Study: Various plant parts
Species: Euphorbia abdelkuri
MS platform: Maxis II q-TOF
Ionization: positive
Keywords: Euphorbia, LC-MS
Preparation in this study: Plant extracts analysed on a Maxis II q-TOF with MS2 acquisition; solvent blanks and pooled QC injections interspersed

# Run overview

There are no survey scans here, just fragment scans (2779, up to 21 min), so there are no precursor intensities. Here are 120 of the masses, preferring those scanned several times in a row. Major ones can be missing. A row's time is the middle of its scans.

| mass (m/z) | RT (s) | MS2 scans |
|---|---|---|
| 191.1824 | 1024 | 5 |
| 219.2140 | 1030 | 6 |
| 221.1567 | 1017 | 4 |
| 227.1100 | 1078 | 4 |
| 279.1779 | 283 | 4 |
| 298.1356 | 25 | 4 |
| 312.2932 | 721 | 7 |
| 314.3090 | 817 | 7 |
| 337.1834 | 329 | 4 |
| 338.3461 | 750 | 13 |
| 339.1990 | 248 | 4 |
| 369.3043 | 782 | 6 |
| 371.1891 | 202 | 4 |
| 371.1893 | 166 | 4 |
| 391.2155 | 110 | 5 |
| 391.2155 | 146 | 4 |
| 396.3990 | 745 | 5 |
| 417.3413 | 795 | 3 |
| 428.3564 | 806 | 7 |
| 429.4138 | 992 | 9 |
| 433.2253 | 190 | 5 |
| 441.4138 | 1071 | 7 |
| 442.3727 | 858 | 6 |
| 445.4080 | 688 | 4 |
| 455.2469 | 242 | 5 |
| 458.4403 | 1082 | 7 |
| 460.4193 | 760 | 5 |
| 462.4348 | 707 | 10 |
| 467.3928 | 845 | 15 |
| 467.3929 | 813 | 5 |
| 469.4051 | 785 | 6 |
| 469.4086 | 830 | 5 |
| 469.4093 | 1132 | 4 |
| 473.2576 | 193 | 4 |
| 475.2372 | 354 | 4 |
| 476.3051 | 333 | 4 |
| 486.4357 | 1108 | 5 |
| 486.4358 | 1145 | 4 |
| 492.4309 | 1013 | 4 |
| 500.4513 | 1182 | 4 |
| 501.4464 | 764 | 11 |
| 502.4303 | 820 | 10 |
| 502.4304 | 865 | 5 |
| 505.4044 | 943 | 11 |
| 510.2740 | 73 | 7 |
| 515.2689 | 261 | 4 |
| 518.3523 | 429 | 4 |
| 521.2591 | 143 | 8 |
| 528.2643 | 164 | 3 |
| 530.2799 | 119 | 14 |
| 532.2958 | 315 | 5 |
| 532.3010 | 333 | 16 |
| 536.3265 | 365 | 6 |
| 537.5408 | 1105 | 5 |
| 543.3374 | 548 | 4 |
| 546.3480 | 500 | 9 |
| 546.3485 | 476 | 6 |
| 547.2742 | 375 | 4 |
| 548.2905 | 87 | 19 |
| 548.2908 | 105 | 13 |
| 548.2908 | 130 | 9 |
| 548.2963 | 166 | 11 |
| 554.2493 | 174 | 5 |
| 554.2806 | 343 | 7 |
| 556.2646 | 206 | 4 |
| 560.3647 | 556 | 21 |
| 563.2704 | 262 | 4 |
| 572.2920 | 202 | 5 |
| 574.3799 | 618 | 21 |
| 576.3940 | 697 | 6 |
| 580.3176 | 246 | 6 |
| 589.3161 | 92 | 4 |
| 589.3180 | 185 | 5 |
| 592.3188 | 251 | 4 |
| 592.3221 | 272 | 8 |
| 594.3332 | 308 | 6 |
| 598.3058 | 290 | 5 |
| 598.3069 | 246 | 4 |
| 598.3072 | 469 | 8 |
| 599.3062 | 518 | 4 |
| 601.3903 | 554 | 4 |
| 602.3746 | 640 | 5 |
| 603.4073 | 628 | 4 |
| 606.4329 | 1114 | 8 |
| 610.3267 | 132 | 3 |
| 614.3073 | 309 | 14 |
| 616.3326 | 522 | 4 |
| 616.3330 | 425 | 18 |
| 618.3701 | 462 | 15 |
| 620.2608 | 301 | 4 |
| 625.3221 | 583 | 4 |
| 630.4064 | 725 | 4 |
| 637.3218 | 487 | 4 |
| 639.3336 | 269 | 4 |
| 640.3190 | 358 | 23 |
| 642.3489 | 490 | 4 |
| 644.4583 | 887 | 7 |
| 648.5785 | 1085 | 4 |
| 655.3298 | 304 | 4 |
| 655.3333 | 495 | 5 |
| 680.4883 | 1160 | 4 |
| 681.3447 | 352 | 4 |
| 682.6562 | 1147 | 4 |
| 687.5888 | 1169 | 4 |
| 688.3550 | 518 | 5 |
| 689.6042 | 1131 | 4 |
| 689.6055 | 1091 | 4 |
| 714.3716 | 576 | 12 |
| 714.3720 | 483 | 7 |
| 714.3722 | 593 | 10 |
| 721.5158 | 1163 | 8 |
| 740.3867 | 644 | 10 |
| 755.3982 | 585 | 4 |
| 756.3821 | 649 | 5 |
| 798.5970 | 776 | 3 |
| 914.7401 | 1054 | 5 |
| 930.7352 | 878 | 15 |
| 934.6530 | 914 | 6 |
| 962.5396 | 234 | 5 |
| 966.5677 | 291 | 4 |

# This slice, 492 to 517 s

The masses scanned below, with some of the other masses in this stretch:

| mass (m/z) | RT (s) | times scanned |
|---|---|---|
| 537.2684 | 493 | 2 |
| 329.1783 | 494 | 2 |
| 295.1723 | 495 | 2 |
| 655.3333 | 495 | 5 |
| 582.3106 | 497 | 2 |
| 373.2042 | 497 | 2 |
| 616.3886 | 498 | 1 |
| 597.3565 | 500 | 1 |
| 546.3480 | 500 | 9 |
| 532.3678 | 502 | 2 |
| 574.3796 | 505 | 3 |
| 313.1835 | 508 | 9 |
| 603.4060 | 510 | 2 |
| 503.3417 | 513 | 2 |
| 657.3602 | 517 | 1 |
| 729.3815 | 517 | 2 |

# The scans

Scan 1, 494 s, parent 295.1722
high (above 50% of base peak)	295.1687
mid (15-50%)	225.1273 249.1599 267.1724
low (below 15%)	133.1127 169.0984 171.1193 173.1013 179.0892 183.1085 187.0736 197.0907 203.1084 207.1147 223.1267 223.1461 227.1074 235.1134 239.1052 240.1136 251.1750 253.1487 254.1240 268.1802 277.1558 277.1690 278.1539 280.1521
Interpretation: Best ion formula, uncertain: C20H23O2+. This scan alone may not settle the call.

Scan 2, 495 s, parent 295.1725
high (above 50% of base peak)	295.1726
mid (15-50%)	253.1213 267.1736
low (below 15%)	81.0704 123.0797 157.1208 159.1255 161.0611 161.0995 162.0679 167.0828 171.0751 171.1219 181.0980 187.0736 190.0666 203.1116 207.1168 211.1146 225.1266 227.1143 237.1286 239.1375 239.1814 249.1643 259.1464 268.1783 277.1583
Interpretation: Neutral losses: CH2O2 to 249.1643. Small ions: 81.0704 C6H9+.

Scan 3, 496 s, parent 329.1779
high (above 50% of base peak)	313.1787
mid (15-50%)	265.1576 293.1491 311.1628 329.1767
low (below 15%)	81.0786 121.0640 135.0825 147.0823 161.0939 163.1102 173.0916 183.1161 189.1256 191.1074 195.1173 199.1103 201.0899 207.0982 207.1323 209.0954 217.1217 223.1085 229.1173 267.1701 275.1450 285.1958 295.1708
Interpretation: Best ion formula, uncertain: C20H25O4+.

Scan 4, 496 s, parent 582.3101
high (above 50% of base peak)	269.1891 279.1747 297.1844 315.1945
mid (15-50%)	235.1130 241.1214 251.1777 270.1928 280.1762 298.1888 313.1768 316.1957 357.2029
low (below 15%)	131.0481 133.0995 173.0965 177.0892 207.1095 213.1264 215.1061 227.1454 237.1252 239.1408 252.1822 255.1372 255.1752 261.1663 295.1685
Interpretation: Likely formula C33H40O8 ([M+NH4]+, ion C33H44NO8+). Class: Prenol lipids.
Peak formulas, by exact mass:
131.0481 C9H7O+
133.0995 C10H13+
173.0965 C12H13O+
177.0892 C11H13O2+
213.1264 C15H17O+
215.1061 C14H15O2+
235.1130 C17H15O+
237.1252 C17H17O+
239.1408 C17H19O+
241.1214 C16H17O2+
251.1777 C19H23+
255.1372 C17H19O2+
255.1752 C18H23O+
269.1891 C19H25O+
279.1747 C20H23O+
297.1844 C20H25O2+
315.1945 C20H27O3+
357.2029 C22H29O4+

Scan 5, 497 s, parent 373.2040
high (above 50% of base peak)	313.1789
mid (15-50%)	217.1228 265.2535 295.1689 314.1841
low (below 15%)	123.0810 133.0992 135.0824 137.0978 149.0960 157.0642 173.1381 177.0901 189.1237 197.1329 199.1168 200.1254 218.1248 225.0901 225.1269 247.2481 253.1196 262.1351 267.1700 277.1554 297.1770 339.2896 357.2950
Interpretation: Likely formula C22H28O5 ([M+H]+, ion C22H29O5+).
Peak formulas, by exact mass:
123.0810 C8H11O+
133.0992 C10H13+
149.0960 C10H13O+
177.0901 C11H13O2+
217.1228 C14H17O2+
225.0901 C15H13O2+
225.1269 C16H17O+
253.1196 C17H17O2+
277.1554 C20H21O+

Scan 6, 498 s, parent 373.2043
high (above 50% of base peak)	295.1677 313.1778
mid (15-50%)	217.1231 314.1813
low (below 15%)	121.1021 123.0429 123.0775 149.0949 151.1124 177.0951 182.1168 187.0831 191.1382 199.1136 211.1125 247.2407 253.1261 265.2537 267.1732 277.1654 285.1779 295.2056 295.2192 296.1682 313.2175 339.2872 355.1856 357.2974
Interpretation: Likely formula C22H28O5 ([M+H]+, ion C22H29O5+).
Peak formulas, by exact mass:
123.0429 C7H7O2+
149.0949 C10H13O+
151.1124 C10H15O+
199.1136 C14H15O+
211.1125 C15H15O+
217.1231 C14H17O2+
267.1732 C19H23O+
295.2056 C21H27O+ (loss of CH2O4)
355.1856 C22H27O4+ (loss of H2O)

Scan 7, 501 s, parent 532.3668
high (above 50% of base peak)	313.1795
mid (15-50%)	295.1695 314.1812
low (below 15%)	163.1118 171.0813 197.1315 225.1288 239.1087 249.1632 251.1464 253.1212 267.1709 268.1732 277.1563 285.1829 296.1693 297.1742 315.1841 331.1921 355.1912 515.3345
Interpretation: Likely formula C31H46O6 ([M+NH4]+, ion C31H50NO6+).
Peak formulas, by exact mass:
267.1709 C19H23O+

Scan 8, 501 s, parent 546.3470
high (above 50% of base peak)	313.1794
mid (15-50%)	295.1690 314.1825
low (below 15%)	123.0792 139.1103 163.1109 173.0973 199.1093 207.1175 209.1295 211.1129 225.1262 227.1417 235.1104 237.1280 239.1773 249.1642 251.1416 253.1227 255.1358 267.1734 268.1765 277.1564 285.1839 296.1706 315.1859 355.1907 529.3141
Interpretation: Likely formula C31H44O7 ([M+NH4]+, ion C31H48NO7+). Class: Prenol lipids.
Peak formulas, by exact mass:
267.1734 C19H23O+

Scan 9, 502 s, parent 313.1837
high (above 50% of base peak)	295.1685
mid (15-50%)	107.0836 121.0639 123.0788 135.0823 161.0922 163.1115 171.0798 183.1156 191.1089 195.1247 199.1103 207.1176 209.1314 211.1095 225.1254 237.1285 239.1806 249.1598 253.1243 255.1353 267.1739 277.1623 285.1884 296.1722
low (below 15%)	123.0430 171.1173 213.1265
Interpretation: Best ion formula, uncertain: C20H25O3+.
Peak formulas, by exact mass:
107.0836 C8H11+
121.0639 C8H9O+
123.0430 C7H7O2+
123.0788 C8H11O+
163.1115 C11H15O+
171.0798 C12H11O+
171.1173 C13H15+
183.1156 C14H15+
199.1103 C14H15O+
207.1176 C16H15+
209.1314 C16H17+
211.1095 C15H15O+
213.1265 C15H17O+
225.1254 C16H17O+ (loss of C4H8O2)
237.1285 C17H17O+ (loss of C3H8O2)
239.1806 C18H23+ (loss of C2H2O3)
253.1243 C17H17O2+ (loss of C3H8O)
255.1353 C17H19O2+ (loss of C3H6O)
267.1739 C19H23O+ (loss of CH2O2)

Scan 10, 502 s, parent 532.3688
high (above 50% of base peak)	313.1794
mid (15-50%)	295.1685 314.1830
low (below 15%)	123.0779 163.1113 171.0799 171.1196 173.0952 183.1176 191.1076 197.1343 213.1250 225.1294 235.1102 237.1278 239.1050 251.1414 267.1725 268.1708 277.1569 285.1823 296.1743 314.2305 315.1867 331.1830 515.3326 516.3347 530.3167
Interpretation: Likely formula C31H46O6 ([M+NH4]+, ion C31H50NO6+).
Peak formulas, by exact mass:
267.1725 C19H23O+

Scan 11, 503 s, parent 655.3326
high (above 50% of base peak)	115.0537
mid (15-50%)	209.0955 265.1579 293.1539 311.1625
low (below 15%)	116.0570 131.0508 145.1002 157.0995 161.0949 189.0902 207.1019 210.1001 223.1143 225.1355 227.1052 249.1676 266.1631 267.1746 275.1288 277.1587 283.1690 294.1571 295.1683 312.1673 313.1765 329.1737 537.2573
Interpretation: Candidate ion formulas, none certain: C34H47N4O9+, score 0.12.

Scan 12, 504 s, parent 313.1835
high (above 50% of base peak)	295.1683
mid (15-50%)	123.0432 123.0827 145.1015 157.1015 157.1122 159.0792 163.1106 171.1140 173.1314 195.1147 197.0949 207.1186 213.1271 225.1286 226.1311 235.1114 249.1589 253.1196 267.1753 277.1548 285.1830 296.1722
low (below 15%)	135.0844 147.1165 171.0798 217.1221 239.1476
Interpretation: Best ion formula, uncertain: C20H25O3+. This scan alone may not settle the call.
Peak formulas, by exact mass:
123.0432 C7H7O2+
145.1015 C11H13+
147.1165 C11H15+
157.1015 C12H13+
159.0792 C11H11O+
163.1106 C11H15O+
171.0798 C12H11O+
173.1314 C13H17+
195.1147 C15H15+
197.0949 C14H13O+
207.1186 C16H15+
213.1271 C15H17O+
217.1221 C14H17O2+ (loss of C6H8O)
225.1286 C16H17O+ (loss of C4H8O2)
235.1114 C17H15O+
253.1196 C17H17O2+ (loss of C3H8O)
267.1753 C19H23O+ (loss of CH2O2)
277.1548 C20H21O+ (loss of 2 H2O)
285.1830 C19H25O2+ (loss of CO)

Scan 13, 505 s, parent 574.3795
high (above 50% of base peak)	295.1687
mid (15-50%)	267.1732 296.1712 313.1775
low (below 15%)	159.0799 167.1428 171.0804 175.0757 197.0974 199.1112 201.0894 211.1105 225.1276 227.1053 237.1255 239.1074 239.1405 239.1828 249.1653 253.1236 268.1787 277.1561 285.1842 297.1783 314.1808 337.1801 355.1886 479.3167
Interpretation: Best ion formula, uncertain: C33H52NO7+. This scan alone may not settle the call.
Peak formulas, by exact mass:
171.0804 C12H11O+
211.1105 C15H15O+
225.1276 C16H17O+
237.1255 C17H17O+
239.1074 C16H15O2+
239.1405 C17H19O+
249.1653 C19H21+
253.1236 C17H17O2+
267.1732 C19H23O+
277.1561 C20H21O+
285.1842 C19H25O2+
355.1886 C22H27O4+

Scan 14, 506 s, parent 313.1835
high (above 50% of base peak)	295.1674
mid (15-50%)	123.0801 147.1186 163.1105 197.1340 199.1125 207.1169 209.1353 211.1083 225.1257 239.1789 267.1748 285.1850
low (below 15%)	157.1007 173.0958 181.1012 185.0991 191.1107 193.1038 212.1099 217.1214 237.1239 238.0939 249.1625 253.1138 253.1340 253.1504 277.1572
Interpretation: Best ion formula, uncertain: C20H25O3+. This scan alone may not settle the call.
Peak formulas, by exact mass:
123.0801 C8H11O+
157.1007 C12H13+
163.1105 C11H15O+
173.0958 C12H13O+
181.1012 C14H13+
197.1340 C15H17+
199.1125 C14H15O+
207.1169 C16H15+
217.1214 C14H17O2+ (loss of C6H8O)
225.1257 C16H17O+ (loss of C4H8O2)
239.1789 C18H23+ (loss of C2H2O3)
249.1625 C19H21+ (loss of CH2O2 + H2O)
267.1748 C19H23O+ (loss of CH2O2)
277.1572 C20H21O+ (loss of 2 H2O)
285.1850 C19H25O2+ (loss of CO)

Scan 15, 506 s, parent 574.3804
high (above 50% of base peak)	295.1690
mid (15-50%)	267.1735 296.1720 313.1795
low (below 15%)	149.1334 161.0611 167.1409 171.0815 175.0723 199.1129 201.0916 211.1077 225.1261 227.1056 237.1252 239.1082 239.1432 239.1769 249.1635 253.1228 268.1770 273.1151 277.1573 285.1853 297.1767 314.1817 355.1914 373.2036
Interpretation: Likely formula C33H48O7 ([M+NH4]+, ion C33H52NO7+). This scan alone may not settle the call.
Peak formulas, by exact mass:
161.0611 C10H9O2+
171.0815 C12H11O+
199.1129 C14H15O+
201.0916 C13H13O2+
225.1261 C16H17O+
237.1252 C17H17O+
239.1082 C16H15O2+
239.1432 C17H19O+
249.1635 C19H21+
253.1228 C17H17O2+
267.1735 C19H23O+
277.1573 C20H21O+
285.1853 C19H25O2+
355.1914 C22H27O4+
373.2036 C22H29O5+

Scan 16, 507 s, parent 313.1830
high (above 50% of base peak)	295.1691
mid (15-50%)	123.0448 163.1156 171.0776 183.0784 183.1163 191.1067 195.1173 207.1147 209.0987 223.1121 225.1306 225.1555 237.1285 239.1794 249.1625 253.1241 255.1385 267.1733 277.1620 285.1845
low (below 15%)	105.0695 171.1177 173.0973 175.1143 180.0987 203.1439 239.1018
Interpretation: Best ion formula, uncertain: C20H25O3+. This scan alone may not settle the call.
Peak formulas, by exact mass:
105.0695 C8H9+
123.0448 C7H7O2+
171.1177 C13H15+
173.0973 C12H13O+
183.0784 C13H11O+
183.1163 C14H15+
191.1067 C12H15O2+
195.1173 C15H15+
203.1439 C14H19O+
207.1147 C16H15+
223.1121 C16H15O+ (loss of C4H10O2)
237.1285 C17H17O+ (loss of C3H8O2)
239.1794 C18H23+ (loss of C2H2O3)
249.1625 C19H21+ (loss of CH2O2 + H2O)
253.1241 C17H17O2+ (loss of C3H8O)
255.1385 C17H19O2+ (loss of C3H6O)
267.1733 C19H23O+ (loss of CH2O2)
285.1845 C19H25O2+ (loss of CO)

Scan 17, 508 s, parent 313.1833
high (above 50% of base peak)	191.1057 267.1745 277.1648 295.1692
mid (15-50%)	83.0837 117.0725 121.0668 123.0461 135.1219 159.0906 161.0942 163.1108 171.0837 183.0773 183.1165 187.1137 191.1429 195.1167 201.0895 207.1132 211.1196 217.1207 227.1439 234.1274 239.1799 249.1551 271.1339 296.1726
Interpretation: Best ion formula, uncertain: C20H25O3+. This scan alone may not settle the call.
Peak formulas, by exact mass:
83.0837 C6H11+
161.0942 C11H13O+
163.1108 C11H15O+
183.1165 C14H15+
191.1057 C12H15O2+
191.1429 C13H19O+
195.1167 C15H15+
201.0895 C13H13O2+
217.1207 C14H17O2+ (loss of C6H8O)
227.1439 C16H19O+ (loss of C4H6O2)
239.1799 C18H23+ (loss of C2H2O3)
267.1745 C19H23O+ (loss of CH2O2)
271.1339 C17H19O3+ (loss of C3H6)

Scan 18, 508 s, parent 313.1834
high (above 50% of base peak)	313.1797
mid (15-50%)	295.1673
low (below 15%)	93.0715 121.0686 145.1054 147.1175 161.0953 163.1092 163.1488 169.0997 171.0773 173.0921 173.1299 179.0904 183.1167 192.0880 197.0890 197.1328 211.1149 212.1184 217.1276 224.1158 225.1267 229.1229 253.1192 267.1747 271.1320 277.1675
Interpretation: Best ion formula, uncertain: C20H25O3+. This scan alone may not settle the call.
Peak formulas, by exact mass:
93.0715 C7H9+
147.1175 C11H15+
161.0953 C11H13O+
163.1488 C12H19+
169.0997 C13H13+
183.1167 C14H15+
197.1328 C15H17+
225.1267 C16H17O+ (loss of C4H8O2)
229.1229 C15H17O2+ (loss of C5H8O)
253.1192 C17H17O2+ (loss of C3H8O)
267.1747 C19H23O+ (loss of CH2O2)
271.1320 C17H19O3+ (loss of C3H6)

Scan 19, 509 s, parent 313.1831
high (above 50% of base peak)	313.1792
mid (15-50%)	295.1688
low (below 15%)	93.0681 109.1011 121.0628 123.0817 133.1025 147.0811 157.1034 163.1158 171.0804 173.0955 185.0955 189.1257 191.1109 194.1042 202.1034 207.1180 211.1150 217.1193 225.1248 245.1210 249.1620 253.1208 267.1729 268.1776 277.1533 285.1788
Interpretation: Best ion formula, uncertain: C20H25O3+. This scan alone may not settle the call.
Peak formulas, by exact mass:
93.0681 C7H9+
109.1011 C8H13+
121.0628 C8H9O+
123.0817 C8H11O+
133.1025 C10H13+
147.0811 C10H11O+
171.0804 C12H11O+
173.0955 C12H13O+
185.0955 C13H13O+
189.1257 C13H17O+
207.1180 C16H15+
217.1193 C14H17O2+ (loss of C6H8O)
225.1248 C16H17O+ (loss of C4H8O2)
249.1620 C19H21+ (loss of CH2O2 + H2O)
253.1208 C17H17O2+ (loss of C3H8O)
267.1729 C19H23O+ (loss of CH2O2)

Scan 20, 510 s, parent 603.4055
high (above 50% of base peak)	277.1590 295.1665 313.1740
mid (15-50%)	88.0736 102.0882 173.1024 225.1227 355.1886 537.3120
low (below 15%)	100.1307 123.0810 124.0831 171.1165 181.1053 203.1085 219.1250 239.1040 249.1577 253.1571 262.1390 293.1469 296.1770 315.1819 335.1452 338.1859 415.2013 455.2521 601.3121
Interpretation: Best ion formula, uncertain: C34H55N2O7+. This ion alone may not settle the call.
Peak formulas, by exact mass:
88.0736 C4H10NO+
123.0810 C8H11O+
171.1165 C13H15+
181.1053 C7H17O5+
203.1085 C13H15O2+
225.1227 C11H17N2O3+
249.1577 C14H21N2O2+
277.1590 C20H21O+
293.1469 C15H21N2O4+
335.1452 C18H23O6+

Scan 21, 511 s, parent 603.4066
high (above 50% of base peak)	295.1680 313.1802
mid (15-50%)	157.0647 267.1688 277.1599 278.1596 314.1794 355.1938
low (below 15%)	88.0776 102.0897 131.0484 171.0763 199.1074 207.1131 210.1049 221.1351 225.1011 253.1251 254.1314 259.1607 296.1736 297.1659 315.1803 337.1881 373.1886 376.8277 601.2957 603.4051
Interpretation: Best ion formula, uncertain: C34H55N2O7+. This ion alone may not settle the call.
Peak formulas, by exact mass:
102.0897 C5H12NO+
131.0484 C9H7O+
157.0647 C11H9O+
171.0763 C7H11N2O3+
199.1074 C9H15N2O3+
207.1131 C11H15N2O2+
225.1011 C14H13N2O+
253.1251 C10H21O7+
267.1688 C14H23N2O3+
277.1599 C20H21O+
278.1596 C12H24NO6+
355.1938 C22H27O4+
603.4051 C34H55N2O7+ precursor

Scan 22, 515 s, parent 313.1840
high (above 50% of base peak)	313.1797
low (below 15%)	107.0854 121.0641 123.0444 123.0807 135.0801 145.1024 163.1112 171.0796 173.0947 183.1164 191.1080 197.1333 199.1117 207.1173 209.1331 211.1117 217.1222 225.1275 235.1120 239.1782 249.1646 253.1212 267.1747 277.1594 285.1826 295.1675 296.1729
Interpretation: Best ion formula, uncertain: C20H25O3+.
Peak formulas, by exact mass:
107.0854 C8H11+
121.0641 C8H9O+
123.0444 C7H7O2+
123.0807 C8H11O+
135.0801 C9H11O+
145.1024 C11H13+
163.1112 C11H15O+
171.0796 C12H11O+
173.0947 C12H13O+
183.1164 C14H15+
191.1080 C12H15O2+
197.1333 C15H17+
199.1117 C14H15O+
207.1173 C16H15+
209.1331 C16H17+
211.1117 C15H15O+
217.1222 C14H17O2+ (loss of C6H8O)
225.1275 C16H17O+ (loss of C4H8O2)
235.1120 C17H15O+
239.1782 C18H23+ (loss of C2H2O3)
249.1646 C19H21+ (loss of CH2O2 + H2O)
253.1212 C17H17O2+ (loss of C3H8O)
267.1747 C19H23O+ (loss of CH2O2)
277.1594 C20H21O+ (loss of 2 H2O)
285.1826 C19H25O2+ (loss of CO)

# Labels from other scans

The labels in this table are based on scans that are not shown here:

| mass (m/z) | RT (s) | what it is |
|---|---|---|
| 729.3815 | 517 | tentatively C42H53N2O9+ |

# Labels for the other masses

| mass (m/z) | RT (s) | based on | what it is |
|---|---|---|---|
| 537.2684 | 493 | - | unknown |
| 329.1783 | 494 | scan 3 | tentatively C20H25O4+ |
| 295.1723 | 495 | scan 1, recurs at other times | tentatively C20H23O2+ (perhaps background, or a peak's tail) |
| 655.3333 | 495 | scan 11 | unknown |
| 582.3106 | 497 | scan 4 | probably C33H40O8 [M+NH4]+ |
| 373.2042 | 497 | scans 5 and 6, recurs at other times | probably C22H28O5 [M+H]+ (perhaps background, or a peak's tail) |
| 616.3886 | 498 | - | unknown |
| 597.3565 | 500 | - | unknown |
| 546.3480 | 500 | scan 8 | probably C31H44O7 [M+NH4]+ |
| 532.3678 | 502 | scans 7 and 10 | probably C31H46O6 [M+NH4]+ |
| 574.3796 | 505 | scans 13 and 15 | probably C33H48O7 [M+NH4]+ |
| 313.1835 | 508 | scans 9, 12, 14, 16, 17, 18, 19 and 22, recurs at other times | tentatively C20H25O3+ (perhaps background, or a peak's tail) |
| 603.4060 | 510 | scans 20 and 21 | tentatively C34H55N2O7+ |
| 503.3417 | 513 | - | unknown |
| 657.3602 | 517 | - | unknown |